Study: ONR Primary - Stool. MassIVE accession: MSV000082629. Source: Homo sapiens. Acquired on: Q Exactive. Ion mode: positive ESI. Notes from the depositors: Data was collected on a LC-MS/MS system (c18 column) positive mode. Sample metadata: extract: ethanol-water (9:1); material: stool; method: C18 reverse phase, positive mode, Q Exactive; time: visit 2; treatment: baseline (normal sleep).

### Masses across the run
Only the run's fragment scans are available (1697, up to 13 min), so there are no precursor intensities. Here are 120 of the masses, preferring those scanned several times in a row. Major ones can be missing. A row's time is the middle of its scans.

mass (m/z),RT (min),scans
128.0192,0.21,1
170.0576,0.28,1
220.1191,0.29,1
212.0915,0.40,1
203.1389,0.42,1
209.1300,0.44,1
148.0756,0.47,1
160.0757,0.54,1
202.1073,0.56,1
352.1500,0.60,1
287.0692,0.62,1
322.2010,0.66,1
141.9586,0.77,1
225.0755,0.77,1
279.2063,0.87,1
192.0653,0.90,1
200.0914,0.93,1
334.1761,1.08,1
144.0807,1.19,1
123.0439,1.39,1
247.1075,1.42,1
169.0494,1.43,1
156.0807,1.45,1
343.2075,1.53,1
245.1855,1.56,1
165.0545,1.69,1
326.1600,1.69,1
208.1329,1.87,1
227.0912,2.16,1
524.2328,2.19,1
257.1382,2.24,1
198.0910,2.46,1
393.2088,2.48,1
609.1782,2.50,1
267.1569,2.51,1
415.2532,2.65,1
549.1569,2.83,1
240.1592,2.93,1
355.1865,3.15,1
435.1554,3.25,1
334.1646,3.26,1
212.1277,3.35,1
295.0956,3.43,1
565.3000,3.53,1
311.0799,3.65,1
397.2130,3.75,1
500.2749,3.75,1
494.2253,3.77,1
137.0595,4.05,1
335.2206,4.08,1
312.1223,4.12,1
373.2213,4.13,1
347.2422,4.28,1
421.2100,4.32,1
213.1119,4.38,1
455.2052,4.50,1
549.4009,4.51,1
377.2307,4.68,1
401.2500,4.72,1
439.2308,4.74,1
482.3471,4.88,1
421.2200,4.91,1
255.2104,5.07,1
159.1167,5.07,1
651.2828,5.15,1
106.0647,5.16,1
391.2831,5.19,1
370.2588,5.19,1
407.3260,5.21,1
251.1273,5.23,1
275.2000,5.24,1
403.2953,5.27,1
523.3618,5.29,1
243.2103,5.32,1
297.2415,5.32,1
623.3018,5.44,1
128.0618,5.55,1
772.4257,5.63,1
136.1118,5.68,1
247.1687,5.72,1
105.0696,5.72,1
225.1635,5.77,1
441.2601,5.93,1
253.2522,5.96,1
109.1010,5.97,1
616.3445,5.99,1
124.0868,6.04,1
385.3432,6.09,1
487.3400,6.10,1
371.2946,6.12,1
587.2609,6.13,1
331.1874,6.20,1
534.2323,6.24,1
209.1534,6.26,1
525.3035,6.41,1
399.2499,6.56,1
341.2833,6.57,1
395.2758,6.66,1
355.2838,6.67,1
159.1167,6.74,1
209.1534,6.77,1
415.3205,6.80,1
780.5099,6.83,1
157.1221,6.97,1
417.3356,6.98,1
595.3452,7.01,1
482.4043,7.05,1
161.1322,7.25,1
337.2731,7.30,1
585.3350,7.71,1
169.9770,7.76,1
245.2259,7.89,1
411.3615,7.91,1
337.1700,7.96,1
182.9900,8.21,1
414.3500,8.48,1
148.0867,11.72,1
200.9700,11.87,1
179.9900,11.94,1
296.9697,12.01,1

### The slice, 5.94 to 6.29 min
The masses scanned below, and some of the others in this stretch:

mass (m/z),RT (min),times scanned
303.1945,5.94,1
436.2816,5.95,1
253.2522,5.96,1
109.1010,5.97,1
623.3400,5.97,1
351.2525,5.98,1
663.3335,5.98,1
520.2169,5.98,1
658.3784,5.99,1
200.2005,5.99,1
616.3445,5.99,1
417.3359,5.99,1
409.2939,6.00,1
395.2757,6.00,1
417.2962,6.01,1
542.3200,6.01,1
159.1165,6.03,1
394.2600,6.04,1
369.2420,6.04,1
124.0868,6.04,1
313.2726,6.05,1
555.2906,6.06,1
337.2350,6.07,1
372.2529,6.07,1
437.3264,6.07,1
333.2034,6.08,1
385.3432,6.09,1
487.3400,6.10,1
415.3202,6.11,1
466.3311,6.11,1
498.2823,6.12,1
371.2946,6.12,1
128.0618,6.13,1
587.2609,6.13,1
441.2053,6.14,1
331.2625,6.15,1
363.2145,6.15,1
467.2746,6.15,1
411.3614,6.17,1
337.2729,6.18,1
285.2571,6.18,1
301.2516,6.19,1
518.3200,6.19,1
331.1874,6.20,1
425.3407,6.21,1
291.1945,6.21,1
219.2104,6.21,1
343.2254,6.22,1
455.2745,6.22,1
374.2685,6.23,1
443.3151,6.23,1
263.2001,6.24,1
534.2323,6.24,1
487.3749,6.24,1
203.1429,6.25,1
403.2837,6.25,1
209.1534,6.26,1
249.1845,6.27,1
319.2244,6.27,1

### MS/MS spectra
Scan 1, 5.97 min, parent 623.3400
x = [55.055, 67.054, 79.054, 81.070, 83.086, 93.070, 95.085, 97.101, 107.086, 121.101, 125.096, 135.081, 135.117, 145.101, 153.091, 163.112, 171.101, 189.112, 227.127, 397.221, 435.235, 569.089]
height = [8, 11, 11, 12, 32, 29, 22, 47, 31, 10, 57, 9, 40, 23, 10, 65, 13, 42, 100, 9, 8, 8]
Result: Ion C31H52NaO11+, likely [M+Na]+ of C31H52O11; structure open. This scan alone may not settle the call. Estimated probability 0.74.
Peaks: 55.055 = C4H7+; 67.054 = C5H7+; 79.054 = C6H7+; 81.070 = C6H9+; 83.086 = C6H11+; 93.070 = C7H9+; 95.085 = C7H11+; 97.101 = C7H13+; 107.086 = C8H11+; 121.101 = C9H13+; 125.096 = C8H13O+; 135.081 = C9H11O+; 135.117 = C10H15+; 145.101 = C11H13+; 153.091 = C9H13O2+; 163.112 = C11H15O+; 171.101 = C9H15O3+; 189.112 = C9H17O4+; 227.127 = C12H19O4+; 435.235 = C22H36NaO7+

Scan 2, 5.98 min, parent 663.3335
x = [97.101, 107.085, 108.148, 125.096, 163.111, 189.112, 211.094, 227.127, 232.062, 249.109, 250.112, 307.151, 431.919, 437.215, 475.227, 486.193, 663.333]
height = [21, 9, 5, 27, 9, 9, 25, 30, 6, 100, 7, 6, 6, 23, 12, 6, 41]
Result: Ion C33H52NaO12+, likely [M+Na]+ of C33H52O12; structure open. Another ion of the same compound would help confirm this. Estimated probability 0.72.
Peaks: 97.101 = C7H13+; 107.085 = C8H11+; 125.096 = C8H13O+; 163.111 = C11H15O+; 189.112 = C9H17O4+; 211.094 = C9H16NaO4+; 227.127 = C12H19O4+; 249.109 = C12H18NaO4+; 307.151 = C15H24NaO5+; 663.333 = C33H52NaO12+ precursor

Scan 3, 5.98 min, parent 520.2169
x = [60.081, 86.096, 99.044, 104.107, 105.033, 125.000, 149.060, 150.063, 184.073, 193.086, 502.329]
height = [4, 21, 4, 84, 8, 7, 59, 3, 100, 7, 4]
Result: Tentative formulas, best first: C26H34NO10+, score 0.89. If C26H34NO10+: fragments: 193.086 C11H13O3+, 149.060 C9H9O2+, 105.033 C7H5O+, 99.044 C5H7O2+.

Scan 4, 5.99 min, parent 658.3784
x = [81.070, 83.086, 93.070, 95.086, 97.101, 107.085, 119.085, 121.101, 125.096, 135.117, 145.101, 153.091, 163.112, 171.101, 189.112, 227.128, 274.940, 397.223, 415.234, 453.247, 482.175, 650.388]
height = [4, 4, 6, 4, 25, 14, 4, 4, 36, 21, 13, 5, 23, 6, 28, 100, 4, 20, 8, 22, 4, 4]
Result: Elutes with scan 2, and together they fit one molecule, C33H52O12, as [M+Na]+ there and [M+NH4]+ here. The ion is then C33H56NO12+.
Peaks: 93.070 = C7H9+; 97.101 = C7H13+; 107.085 = C8H11+; 125.096 = C8H13O+; 135.117 = C10H15+; 145.101 = C11H13+; 153.091 = C9H13O2+; 163.112 = C11H15O+; 171.101 = C9H15O3+; 189.112 = C9H17O4+; 227.128 = C12H19O4+; 397.223 = C21H33O7+; 415.234 = C21H35O8+; 453.247 = C24H37O8+

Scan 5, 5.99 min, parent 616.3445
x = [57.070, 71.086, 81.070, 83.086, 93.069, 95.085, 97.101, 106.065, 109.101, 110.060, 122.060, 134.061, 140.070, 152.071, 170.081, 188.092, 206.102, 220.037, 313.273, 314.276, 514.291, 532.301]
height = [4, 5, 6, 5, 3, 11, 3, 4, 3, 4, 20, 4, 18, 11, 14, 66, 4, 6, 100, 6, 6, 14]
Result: Ion C27H55NO12P+, likely [M+H]+ of C27H54NO12P; structure open. Estimated probability 0.94. Class: Glycerophospholipids.
Peaks: 71.086 = C5H11+; 81.070 = C6H9+; 83.086 = C6H11+; 95.085 = C7H11+; 122.060 = C7H8NO+; 134.061 = C8H8NO+; 140.070 = C7H10NO2+; 152.071 = C8H10NO2+; 170.081 = C8H12NO3+; 188.092 = C8H14NO4+; 220.037 = C7H11NO5P+; 313.273 = C19H37O3+; 514.291 = C26H45NO7P+
Structure candidates for C27H54NO12P [M+H]+, most likely first: 24% CCCCCCCCCCCCCCCC(=O)OCC(O)COP(=O)(O)OCCNCC1(O)OCC(O)C(O)C1O; 9% CCCCCCCCCCCCCCCC(=O)OC(CO)COP(=O)(O)OCCNCC1(O)OCC(O)C(O)C1O; 67% not listed

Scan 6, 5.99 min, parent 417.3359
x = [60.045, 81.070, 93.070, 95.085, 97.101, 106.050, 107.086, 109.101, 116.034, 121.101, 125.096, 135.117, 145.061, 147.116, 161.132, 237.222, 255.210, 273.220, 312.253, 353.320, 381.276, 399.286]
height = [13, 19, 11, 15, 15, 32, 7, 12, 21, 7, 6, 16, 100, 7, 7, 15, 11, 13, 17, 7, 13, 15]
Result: Best ion formula, uncertain: C27H45O3+. Another ion of the same compound would help confirm this. Some main peaks are unassigned, so the spectrum may be mixed.

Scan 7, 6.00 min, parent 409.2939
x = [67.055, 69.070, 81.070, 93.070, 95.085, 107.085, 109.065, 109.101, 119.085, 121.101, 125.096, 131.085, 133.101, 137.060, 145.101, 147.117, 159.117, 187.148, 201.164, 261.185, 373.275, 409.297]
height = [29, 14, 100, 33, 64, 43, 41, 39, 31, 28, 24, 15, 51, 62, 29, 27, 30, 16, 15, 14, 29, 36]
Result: Low-mass fragments fit 159.117 C12H15+, 147.117 C11H15+, 145.101 C11H13+, 133.101 C10H13+, 131.085 C10H11+, 125.096 C8H13O+, 121.101 C9H13+, 119.085 C9H11+, 109.101 C8H13+, 109.065 C7H9O+, 107.085 C8H11+, 95.085 C7H11+, 93.070 C7H9+, 81.070 C6H9+, 69.070 C5H9+, 67.055 C5H7+.

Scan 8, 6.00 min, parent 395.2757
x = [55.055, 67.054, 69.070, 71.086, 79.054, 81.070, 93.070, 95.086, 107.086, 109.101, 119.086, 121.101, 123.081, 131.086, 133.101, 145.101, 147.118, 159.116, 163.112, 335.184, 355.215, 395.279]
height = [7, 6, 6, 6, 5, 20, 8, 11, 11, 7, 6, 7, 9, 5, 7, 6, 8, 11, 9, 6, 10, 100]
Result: Low-mass fragments fit 163.112 C11H15O+, 159.116 C12H15+, 145.101 C11H13+, 133.101 C10H13+, 123.081 C8H11O+, 121.101 C9H13+, 119.086 C9H11+, 109.101 C8H13+, 107.086 C8H11+, 95.086 C7H11+, 93.070 C7H9+, 81.070 C6H9+, 79.054 C6H7+, 71.086 C5H11+, 69.070 C5H9+, 67.054 C5H7+, 55.055 C4H7+. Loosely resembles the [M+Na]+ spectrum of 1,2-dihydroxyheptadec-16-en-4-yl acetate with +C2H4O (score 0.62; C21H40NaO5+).

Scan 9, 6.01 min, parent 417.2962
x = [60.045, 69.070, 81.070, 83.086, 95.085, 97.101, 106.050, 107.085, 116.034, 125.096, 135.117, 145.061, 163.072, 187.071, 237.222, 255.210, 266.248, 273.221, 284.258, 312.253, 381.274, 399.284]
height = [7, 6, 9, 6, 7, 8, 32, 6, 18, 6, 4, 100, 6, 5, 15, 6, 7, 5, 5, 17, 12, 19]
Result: Best ion formula, uncertain: C21H41N2O6+. This scan alone may not settle the call. Estimated probability 0.52.
Peaks: 60.045 = C2H6NO+; 69.070 = C5H9+; 81.070 = C6H9+; 83.086 = C6H11+; 95.085 = C7H11+; 97.101 = C7H13+; 106.050 = C3H8NO3+; 107.085 = C8H11+; 116.034 = C4H6NO3+; 125.096 = C8H13O+; 135.117 = C10H15+; 145.061 = C5H9N2O3+; 163.072 = C5H11N2O4+; 187.071 = C7H11N2O4+; 237.222 = C16H29O+; 255.210 = C19H27+; 266.248 = C17H32NO+; 273.221 = C19H29O+; 284.258 = C17H34NO2+; 312.253 = C18H34NO3+; 381.274 = C21H37N2O4+ (loss of 2 H2O); 399.284 = C21H39N2O5+ (loss of H2O)
Structure candidates for C21H40N2O6 [M+H]+, most likely first: 7% CCCCCCCCCCCCCC(O)CC(=O)NCC(=O)NC(CO)C(=O)O (in silico); 3% CC(C)CCCCCCCCCCC(O)CC(=O)NCC(=O)NC(CO)C(=O)O (in silico); 90% not listed

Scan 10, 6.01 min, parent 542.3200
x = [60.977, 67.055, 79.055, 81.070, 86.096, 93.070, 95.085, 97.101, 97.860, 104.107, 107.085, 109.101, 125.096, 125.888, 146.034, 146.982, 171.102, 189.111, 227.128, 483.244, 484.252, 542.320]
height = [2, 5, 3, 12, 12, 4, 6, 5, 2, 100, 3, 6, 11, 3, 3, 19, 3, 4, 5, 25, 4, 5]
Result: Ion C26H50NNaO7P+, likely [M+Na]+ of C26H50NO7P; structure open. Estimated probability 0.94. Class: Glycerophospholipids.
Peaks: 67.055 = C5H7+; 81.070 = C6H9+; 86.096 = C5H12N+; 95.085 = C7H11+; 97.101 = C7H13+; 104.107 = C5H14NO+; 109.101 = C8H13+; 125.096 = C8H13O+; 146.982 = C2H5NaO4P+; 189.111 = C9H17O4+; 227.128 = C12H19O4+; 542.320 = C26H50NNaO7P+ precursor

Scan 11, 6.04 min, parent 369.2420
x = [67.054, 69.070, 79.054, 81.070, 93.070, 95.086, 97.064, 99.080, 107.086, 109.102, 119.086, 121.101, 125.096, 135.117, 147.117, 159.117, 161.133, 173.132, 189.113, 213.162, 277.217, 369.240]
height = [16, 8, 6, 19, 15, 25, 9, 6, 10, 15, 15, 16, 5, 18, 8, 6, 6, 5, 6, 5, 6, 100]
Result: Tentative formulas, best first: C24H33O3+, score 0.88. If C24H33O3+: peaks explained: 173.132 C13H17+, 161.133 C12H17+, 159.117 C12H15+, 147.117 C11H15+, 135.117 C10H15+, 125.096 C8H13O+, 121.101 C9H13+, 119.086 C9H11+, 109.102 C8H13+, 107.086 C8H11+, 99.080 C6H11O+, 97.064 C6H9O+, 95.086 C7H11+, 93.070 C7H9+, 81.070 C6H9+, 79.054 C6H7+, 69.070 C5H9+, 67.054 C5H7+.

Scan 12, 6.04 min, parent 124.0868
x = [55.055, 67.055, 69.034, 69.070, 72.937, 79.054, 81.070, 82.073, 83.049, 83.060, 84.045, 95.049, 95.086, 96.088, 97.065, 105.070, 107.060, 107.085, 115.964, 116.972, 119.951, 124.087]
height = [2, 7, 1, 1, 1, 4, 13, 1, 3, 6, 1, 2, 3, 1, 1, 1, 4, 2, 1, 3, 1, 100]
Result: The ion is C6H10N3+.

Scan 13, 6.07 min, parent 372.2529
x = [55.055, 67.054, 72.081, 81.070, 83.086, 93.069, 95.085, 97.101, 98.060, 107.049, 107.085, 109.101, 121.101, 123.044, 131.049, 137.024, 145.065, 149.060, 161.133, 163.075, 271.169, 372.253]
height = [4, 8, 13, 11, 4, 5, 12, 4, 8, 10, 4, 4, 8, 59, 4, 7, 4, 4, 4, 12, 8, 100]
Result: Ion C23H34NO3+, likely [M+H]+ of C23H33NO3; structure open. Estimated probability 0.94.
Peaks: 55.055 = C4H7+; 67.054 = C5H7+; 72.081 = C4H10N+; 81.070 = C6H9+; 83.086 = C6H11+; 93.069 = C7H9+; 95.085 = C7H11+; 97.101 = C7H13+; 98.060 = C5H8NO+; 107.049 = C7H7O+; 107.085 = C8H11+; 109.101 = C8H13+; 121.101 = C9H13+; 123.044 = C7H7O2+; 131.049 = C9H7O+; 137.024 = C7H5O3+; 145.065 = C10H9O+; 149.060 = C9H9O2+; 161.133 = C12H17+; 163.075 = C10H11O2+; 271.169 = C18H23O2+; 372.253 = C23H34NO3+ precursor
Structure candidates for C23H33NO3 [M+H]+, most likely first: 18% CC(C)CNC(=O)C=CC=CCCCCCCC=Cc1ccc(O)c(O)c1 (in silico); 3% CC(C)CNC(=O)C=CCCCCCCCC=Cc1ccc2c(c1)OCO2; 79% not listed

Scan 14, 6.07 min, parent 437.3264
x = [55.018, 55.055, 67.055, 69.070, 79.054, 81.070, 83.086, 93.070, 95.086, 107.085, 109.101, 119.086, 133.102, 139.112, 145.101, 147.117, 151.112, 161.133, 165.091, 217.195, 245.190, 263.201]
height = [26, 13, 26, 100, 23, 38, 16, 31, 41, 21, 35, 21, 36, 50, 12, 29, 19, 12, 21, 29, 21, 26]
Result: Level 4: C26H44O5 | [M+H]+.
Peaks: 55.018 = C3H3O+; 55.055 = C4H7+; 67.055 = C5H7+; 69.070 = C5H9+; 79.054 = C6H7+; 81.070 = C6H9+; 83.086 = C6H11+; 93.070 = C7H9+; 95.086 = C7H11+; 107.085 = C8H11+; 109.101 = C8H13+; 119.086 = C9H11+; 133.102 = C10H13+; 139.112 = C9H15O+; 145.101 = C11H13+; 147.117 = C11H15+; 151.112 = C10H15O+; 161.133 = C12H17+; 165.091 = C10H13O2+; 217.195 = C16H25+; 245.190 = C17H25O+; 263.201 = C17H27O2+

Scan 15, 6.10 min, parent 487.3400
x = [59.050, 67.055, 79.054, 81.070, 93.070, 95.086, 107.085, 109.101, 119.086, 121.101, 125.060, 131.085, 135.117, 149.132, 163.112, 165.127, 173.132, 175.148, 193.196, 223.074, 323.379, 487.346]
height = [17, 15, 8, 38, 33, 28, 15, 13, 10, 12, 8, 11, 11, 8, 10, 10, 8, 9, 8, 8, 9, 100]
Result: Tentative formulas, best first: C30H47O5+, score 0.50. If C30H47O5+: fragments: 193.196 C14H25+, 175.148 C13H19+, 173.132 C13H17+, 165.127 C11H17O+, 163.112 C11H15O+, 149.132 C11H17+, 135.117 C10H15+, 131.085 C10H11+, 125.060 C7H9O2+, 121.101 C9H13+, 119.086 C9H11+, 109.101 C8H13+, 107.085 C8H11+, 95.086 C7H11+, 93.070 C7H9+, 81.070 C6H9+, 79.054 C6H7+, 67.055 C5H7+, 59.050 C3H7O+. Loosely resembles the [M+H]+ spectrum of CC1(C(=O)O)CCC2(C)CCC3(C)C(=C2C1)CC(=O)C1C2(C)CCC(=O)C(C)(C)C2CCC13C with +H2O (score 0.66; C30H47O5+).

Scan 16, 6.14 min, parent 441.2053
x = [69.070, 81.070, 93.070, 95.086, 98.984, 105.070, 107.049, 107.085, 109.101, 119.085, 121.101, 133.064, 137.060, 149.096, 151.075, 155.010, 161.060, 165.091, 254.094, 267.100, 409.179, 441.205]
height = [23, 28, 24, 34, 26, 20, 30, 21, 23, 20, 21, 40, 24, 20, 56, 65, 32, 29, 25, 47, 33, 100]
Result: Precursor loses CH4O to 409.179. Low-mass fragments fit 165.091 C10H13O2+, 149.096 C10H13O+, 121.101 C9H13+, 119.085 C9H11+, 109.101 C8H13+, 107.085 C8H11+, 107.049 C7H7O+, 105.070 C8H9+, 95.086 C7H11+, 93.070 C7H9+, 81.070 C6H9+, 69.070 C5H9+.

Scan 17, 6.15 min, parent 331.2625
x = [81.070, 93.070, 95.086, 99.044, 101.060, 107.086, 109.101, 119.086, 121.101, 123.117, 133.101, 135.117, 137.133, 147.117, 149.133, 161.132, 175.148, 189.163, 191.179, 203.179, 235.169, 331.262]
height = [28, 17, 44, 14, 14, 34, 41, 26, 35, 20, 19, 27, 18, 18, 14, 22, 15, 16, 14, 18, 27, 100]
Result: A weak lead: FA 22:4;O, C22H36O3, [M+H-H2O]+. Estimated probability 0.81.
Peaks: 81.070 = C6H9+; 93.070 = C7H9+; 95.086 = C7H11+; 99.044 = C5H7O2+; 101.060 = C5H9O2+; 107.086 = C8H11+; 109.101 = C8H13+; 119.086 = C9H11+; 121.101 = C9H13+; 123.117 = C9H15+; 133.101 = C10H13+; 135.117 = C10H15+; 137.133 = C10H17+; 147.117 = C11H15+; 149.133 = C11H17+; 161.132 = C12H17+; 175.148 = C13H19+; 189.163 = C14H21+; 191.179 = C14H23+; 203.179 = C15H23+; 235.169 = C15H23O2+ (loss of C7H12); 331.262 = C22H35O2+ precursor

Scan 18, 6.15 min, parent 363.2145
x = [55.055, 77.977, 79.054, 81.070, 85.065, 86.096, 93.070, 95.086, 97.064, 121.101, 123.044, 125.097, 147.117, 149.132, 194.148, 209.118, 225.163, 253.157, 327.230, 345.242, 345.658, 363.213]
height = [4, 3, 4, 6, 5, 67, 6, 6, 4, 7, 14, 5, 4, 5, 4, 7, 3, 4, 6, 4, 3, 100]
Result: Low-mass fragments fit 149.132 C11H17+, 147.117 C11H15+, 125.097 C8H13O+, 123.044 C7H7O2+, 121.101 C9H13+, 97.064 C6H9O+, 95.086 C7H11+, 93.070 C7H9+, 86.096 C5H12N+, 85.065 C5H9O+, 81.070 C6H9+, 79.054 C6H7+, 55.055 C4H7+.

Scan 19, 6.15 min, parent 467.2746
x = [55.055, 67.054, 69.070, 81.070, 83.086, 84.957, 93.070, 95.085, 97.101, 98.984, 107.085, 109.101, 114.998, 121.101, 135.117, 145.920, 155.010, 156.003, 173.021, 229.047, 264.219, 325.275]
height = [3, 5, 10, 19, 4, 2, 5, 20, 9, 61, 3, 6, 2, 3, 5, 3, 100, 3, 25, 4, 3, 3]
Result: Ion C22H44O8P+, likely [M+H]+ of C22H43O8P; structure open. Estimated probability 0.93. Class: Glycerophospholipids.
Peaks: 67.054 = C5H7+; 69.070 = C5H9+; 81.070 = C6H9+; 93.070 = C7H9+; 95.085 = C7H11+; 97.101 = C7H13+; 98.984 = H4O4P+; 109.101 = C8H13+; 135.117 = C10H15+; 155.010 = C3H8O5P+; 173.021 = C3H10O6P+; 229.047 = C6H14O7P+

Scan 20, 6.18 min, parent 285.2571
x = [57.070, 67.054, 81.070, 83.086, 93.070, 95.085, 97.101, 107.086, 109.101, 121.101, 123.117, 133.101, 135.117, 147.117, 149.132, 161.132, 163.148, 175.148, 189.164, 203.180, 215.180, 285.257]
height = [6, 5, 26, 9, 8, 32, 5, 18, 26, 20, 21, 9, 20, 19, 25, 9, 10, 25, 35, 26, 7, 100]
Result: The ion is C21H33+. Estimated probability 1.00. Class: Steroids and steroid derivatives.
Peaks: 57.070 = C4H9+; 67.054 = C5H7+; 81.070 = C6H9+; 83.086 = C6H11+; 93.070 = C7H9+; 95.085 = C7H11+; 97.101 = C7H13+; 107.086 = C8H11+; 109.101 = C8H13+; 121.101 = C9H13+; 123.117 = C9H15+; 133.101 = C10H13+; 135.117 = C10H15+; 147.117 = C11H15+; 149.132 = C11H17+; 161.132 = C12H17+; 163.148 = C12H19+; 175.148 = C13H19+; 189.164 = C14H21+ (loss of C7H12); 203.180 = C15H23+ (loss of C6H10); 215.180 = C16H23+ (loss of C5H10); 285.257 = C21H33+ precursor
Structure candidates, most likely first: 46% pregnanediol, CC(O)C1CCC2C3CCC4CC(O)CCC4(C)C3CCC12C as [M+H-2H2O]+; 4% 5alpha-pregnene-3beta-ol, C=CC1CCC2C3CCC4CC(O)CCC4(C)C3CCC12C as [M+H-H2O]+; 50% not listed

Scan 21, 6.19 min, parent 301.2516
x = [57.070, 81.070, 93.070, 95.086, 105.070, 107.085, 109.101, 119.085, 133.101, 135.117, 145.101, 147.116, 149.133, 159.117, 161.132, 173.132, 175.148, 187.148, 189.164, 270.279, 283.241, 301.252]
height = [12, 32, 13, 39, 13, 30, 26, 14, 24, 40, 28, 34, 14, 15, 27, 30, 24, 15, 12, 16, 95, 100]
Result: The ion is C21H33O+. Estimated probability 1.00. Class: Steroids and steroid derivatives.
Peaks: 57.070 = C4H9+; 81.070 = C6H9+; 93.070 = C7H9+; 95.086 = C7H11+; 105.070 = C8H9+; 107.085 = C8H11+; 109.101 = C8H13+; 119.085 = C9H11+; 133.101 = C10H13+; 135.117 = C10H15+; 145.101 = C11H13+; 147.116 = C11H15+; 149.133 = C11H17+; 159.117 = C12H15+; 161.132 = C12H17+; 173.132 = C13H17+; 175.148 = C13H19+; 187.148 = C14H19+; 189.164 = C14H21+; 283.241 = C21H31+ (loss of H2O); 301.252 = C21H33O+ precursor

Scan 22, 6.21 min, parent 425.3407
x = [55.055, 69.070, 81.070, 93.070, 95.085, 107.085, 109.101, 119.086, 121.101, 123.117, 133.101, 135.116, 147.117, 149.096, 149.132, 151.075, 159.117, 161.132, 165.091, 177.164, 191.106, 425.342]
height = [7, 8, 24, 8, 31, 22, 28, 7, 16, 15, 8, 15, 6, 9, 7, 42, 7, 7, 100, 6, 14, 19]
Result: Ion C29H45O2+, likely [M+H]+ of C29H44O2; structure open. Estimated probability 0.84. Class: Prenol lipids.
Peaks: 55.055 = C4H7+; 69.070 = C5H9+; 81.070 = C6H9+; 93.070 = C7H9+; 95.085 = C7H11+; 107.085 = C8H11+; 109.101 = C8H13+; 119.086 = C9H11+; 121.101 = C9H13+; 123.117 = C9H15+; 133.101 = C10H13+; 135.116 = C10H15+; 147.117 = C11H15+; 149.096 = C10H13O+; 149.132 = C11H17+; 151.075 = C9H11O2+; 159.117 = C12H15+; 161.132 = C12H17+; 165.091 = C10H13O2+; 177.164 = C13H21+; 191.106 = C12H15O2+; 425.342 = C29H45O2+ precursor
Structure candidates, most likely first: 50% alpha-Tocotrienol, CC(C)=CCCC(C)=CCCC(C)=CCCC1(C)CCc2c(C)c(O)c(C)c(C)c2O1 as [M+H]+; 7% C=C(CCC=C(C)CCC=C(C)CCC=C(C)C)CCc1c(C)c(O)c(C)c(C)c1O as [M+H]+; 5% CC(C)=CCCC(C)=CCCC(C)=CCCC(C)(O)CCc1c(C)c(O)c(C)c(C)c1O as [M+H-H2O]+; 4% C=CC(=C(C)CCC=C(C)CCCC(C)C)C1(C)CCc2c(C)c(O)c(C)c(C)c2O1 as [M+H]+; 4% CC(C)=CCCC(C)=CCCC(C)=CCCC(C)(O)CCc1c(C)c(C)c(O)c(O)c1C as [M+H-H2O]+; 30% not listed

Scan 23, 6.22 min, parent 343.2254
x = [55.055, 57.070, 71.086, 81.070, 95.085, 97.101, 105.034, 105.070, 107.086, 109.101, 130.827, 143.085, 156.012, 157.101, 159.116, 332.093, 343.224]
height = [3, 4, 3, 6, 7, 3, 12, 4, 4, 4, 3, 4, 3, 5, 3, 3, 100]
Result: Tentative formulas, best first: C22H31O3+, score 0.64. If C22H31O3+: peaks explained: 159.116 C12H15+, 157.101 C12H13+, 143.085 C11H11+, 109.101 C8H13+, 107.086 C8H11+, 105.070 C8H9+, 105.034 C7H5O+, 97.101 C7H13+, 95.085 C7H11+, 81.070 C6H9+, 71.086 C5H11+, 57.070 C4H9+, 55.055 C4H7+.

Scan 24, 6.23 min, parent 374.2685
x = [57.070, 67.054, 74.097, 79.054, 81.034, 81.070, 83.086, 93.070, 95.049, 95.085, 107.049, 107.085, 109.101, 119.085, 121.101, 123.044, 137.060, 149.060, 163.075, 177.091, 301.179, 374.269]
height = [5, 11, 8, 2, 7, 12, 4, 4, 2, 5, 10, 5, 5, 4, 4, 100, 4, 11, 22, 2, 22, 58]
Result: The ion is C23H36NO3+. Estimated probability 1.00. Class: Phenols.
Peaks: 57.070 = C4H9+; 67.054 = C5H7+; 74.097 = C4H12N+; 81.034 = C5H5O+; 81.070 = C6H9+; 83.086 = C6H11+; 95.085 = C7H11+; 107.049 = C7H7O+; 107.085 = C8H11+; 109.101 = C8H13+; 121.101 = C9H13+; 123.044 = C7H7O2+; 149.060 = C9H9O2+; 163.075 = C10H11O2+; 301.179 = C19H25O3+ (loss of C4H11N); 374.269 = C23H36NO3+ precursor

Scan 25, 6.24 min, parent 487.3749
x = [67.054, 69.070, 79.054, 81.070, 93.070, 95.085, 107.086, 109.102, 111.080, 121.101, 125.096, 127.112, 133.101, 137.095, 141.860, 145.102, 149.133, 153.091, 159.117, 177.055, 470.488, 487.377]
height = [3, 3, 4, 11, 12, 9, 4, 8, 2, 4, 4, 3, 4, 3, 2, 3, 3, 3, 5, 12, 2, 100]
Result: Low-mass fragments fit 159.117 C12H15+, 149.133 C11H17+, 133.101 C10H13+, 127.112 C8H15O+, 125.096 C8H13O+, 121.101 C9H13+, 111.080 C7H11O+, 109.102 C8H13+, 107.086 C8H11+, 95.085 C7H11+, 93.070 C7H9+, 81.070 C6H9+, 79.054 C6H7+, 69.070 C5H9+, 67.054 C5H7+. Tentative formulas, best first: C29H52NaO4+, score 0.13.

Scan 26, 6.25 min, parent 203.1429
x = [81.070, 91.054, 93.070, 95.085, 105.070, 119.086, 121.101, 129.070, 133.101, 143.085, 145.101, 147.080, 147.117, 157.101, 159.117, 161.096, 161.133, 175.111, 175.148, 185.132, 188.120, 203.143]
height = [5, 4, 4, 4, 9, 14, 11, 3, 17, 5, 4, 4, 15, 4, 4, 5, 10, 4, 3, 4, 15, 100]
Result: The ion is C14H19O+. Possibly formed in the source. Estimated probability 1.00.
Peaks: 81.070 = C6H9+; 91.054 = C7H7+; 93.070 = C7H9+; 95.085 = C7H11+; 105.070 = C8H9+ (loss of C6H10O); 119.086 = C9H11+ (loss of C5H8O); 121.101 = C9H13+ (loss of C5H6O); 129.070 = C10H9+ (loss of C4H10O); 133.101 = C10H13+ (loss of C4H6O); 143.085 = C11H11+ (loss of C3H8O); 145.101 = C11H13+ (loss of C3H6O); 147.080 = C10H11O+ (loss of C4H8); 147.117 = C11H15+ (loss of C3H4O); 157.101 = C12H13+ (loss of C2H6O); 159.117 = C12H15+ (loss of C2H4O); 161.096 = C11H13O+ (loss of C3H6); 161.133 = C12H17+ (loss of C2H2O); 175.111 = C12H15O+ (loss of C2H4); 175.148 = C13H19+ (loss of CO); 185.132 = C14H17+ (loss of H2O); 188.120 = C13H16O+•; 203.143 = C14H19O+ precursor

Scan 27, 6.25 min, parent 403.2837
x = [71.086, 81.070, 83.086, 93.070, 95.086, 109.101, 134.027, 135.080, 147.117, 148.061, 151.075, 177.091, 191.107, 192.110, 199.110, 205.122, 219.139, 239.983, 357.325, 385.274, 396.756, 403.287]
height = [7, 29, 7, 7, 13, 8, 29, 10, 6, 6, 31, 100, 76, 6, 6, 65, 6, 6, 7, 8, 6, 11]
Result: The ion is C25H39O4+. Estimated probability 0.99.
Peaks: 71.086 = C5H11+; 81.070 = C6H9+; 83.086 = C6H11+; 93.070 = C7H9+; 95.086 = C7H11+; 109.101 = C8H13+; 135.080 = C9H11O+; 147.117 = C11H15+; 151.075 = C9H11O2+; 177.091 = C11H13O2+; 191.107 = C12H15O2+; 205.122 = C13H17O2+; 385.274 = C25H37O3+ (loss of H2O); 403.287 = C25H39O4+ precursor

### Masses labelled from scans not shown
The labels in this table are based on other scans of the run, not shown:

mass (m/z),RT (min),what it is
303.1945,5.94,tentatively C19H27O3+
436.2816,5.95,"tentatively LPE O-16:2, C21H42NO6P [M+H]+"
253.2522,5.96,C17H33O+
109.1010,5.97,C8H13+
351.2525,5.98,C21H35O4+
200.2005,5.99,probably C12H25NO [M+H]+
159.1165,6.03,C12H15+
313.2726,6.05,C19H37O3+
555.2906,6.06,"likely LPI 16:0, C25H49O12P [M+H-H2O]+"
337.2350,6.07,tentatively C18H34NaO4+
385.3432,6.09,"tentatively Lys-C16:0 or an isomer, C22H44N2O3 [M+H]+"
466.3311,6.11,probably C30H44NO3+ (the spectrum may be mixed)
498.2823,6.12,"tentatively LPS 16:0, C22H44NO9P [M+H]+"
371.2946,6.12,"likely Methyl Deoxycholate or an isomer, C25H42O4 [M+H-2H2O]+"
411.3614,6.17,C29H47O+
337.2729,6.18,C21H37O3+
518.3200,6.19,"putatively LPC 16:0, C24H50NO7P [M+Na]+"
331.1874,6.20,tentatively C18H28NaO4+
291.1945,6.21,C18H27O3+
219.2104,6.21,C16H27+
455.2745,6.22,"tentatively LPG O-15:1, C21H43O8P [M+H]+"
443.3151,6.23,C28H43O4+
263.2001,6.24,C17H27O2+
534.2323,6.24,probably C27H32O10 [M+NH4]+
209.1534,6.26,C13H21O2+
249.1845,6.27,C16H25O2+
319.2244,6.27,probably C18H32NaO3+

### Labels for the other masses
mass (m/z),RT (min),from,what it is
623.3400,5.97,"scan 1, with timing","probably C31H52O11 [M+Na]+, though it may just be [M+H-H2O]+ of the molecule that gives 658.3784 (C33H52O12)"
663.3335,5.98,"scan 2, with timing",probably [M+Na]+ of the molecule that gives 658.3784 (C33H52O12)
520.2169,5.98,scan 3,unassigned
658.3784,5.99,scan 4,probably C33H52O12 [M+NH4]+
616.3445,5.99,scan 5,probably C27H54NO12P [M+H]+
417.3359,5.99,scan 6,tentatively C27H45O3+ (the spectrum may be mixed)
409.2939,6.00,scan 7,unassigned
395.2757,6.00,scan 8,unassigned
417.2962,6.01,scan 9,tentatively C21H41N2O6+
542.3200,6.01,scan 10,probably C26H50NO7P [M+Na]+
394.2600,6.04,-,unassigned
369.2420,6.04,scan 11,unassigned
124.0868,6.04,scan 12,probably C6H10N3+
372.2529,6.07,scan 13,probably C23H33NO3 [M+H]+
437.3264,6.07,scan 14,probably C26H44O5 [M+H]+
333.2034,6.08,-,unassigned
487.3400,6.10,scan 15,unassigned
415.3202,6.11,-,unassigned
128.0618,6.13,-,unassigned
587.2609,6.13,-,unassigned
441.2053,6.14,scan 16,unassigned
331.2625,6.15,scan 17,"tentatively FA 22:4;O, C22H36O3 [M+H-H2O]+"
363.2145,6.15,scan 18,unassigned
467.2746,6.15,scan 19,probably C22H43O8P [M+H]+
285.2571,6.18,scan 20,C21H33+
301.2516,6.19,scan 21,C21H33O+
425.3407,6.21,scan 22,probably C29H44O2 [M+H]+
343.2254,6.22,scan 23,unassigned
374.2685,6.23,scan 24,C23H36NO3+
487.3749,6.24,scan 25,unassigned
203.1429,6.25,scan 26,C14H19O+
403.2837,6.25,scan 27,C25H39O4+

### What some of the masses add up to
- At 5.99 min, 2 masses probably come from one molecule, C33H52O12: 658.3784 [M+NH4]+ and 663.3335 [M+Na]+.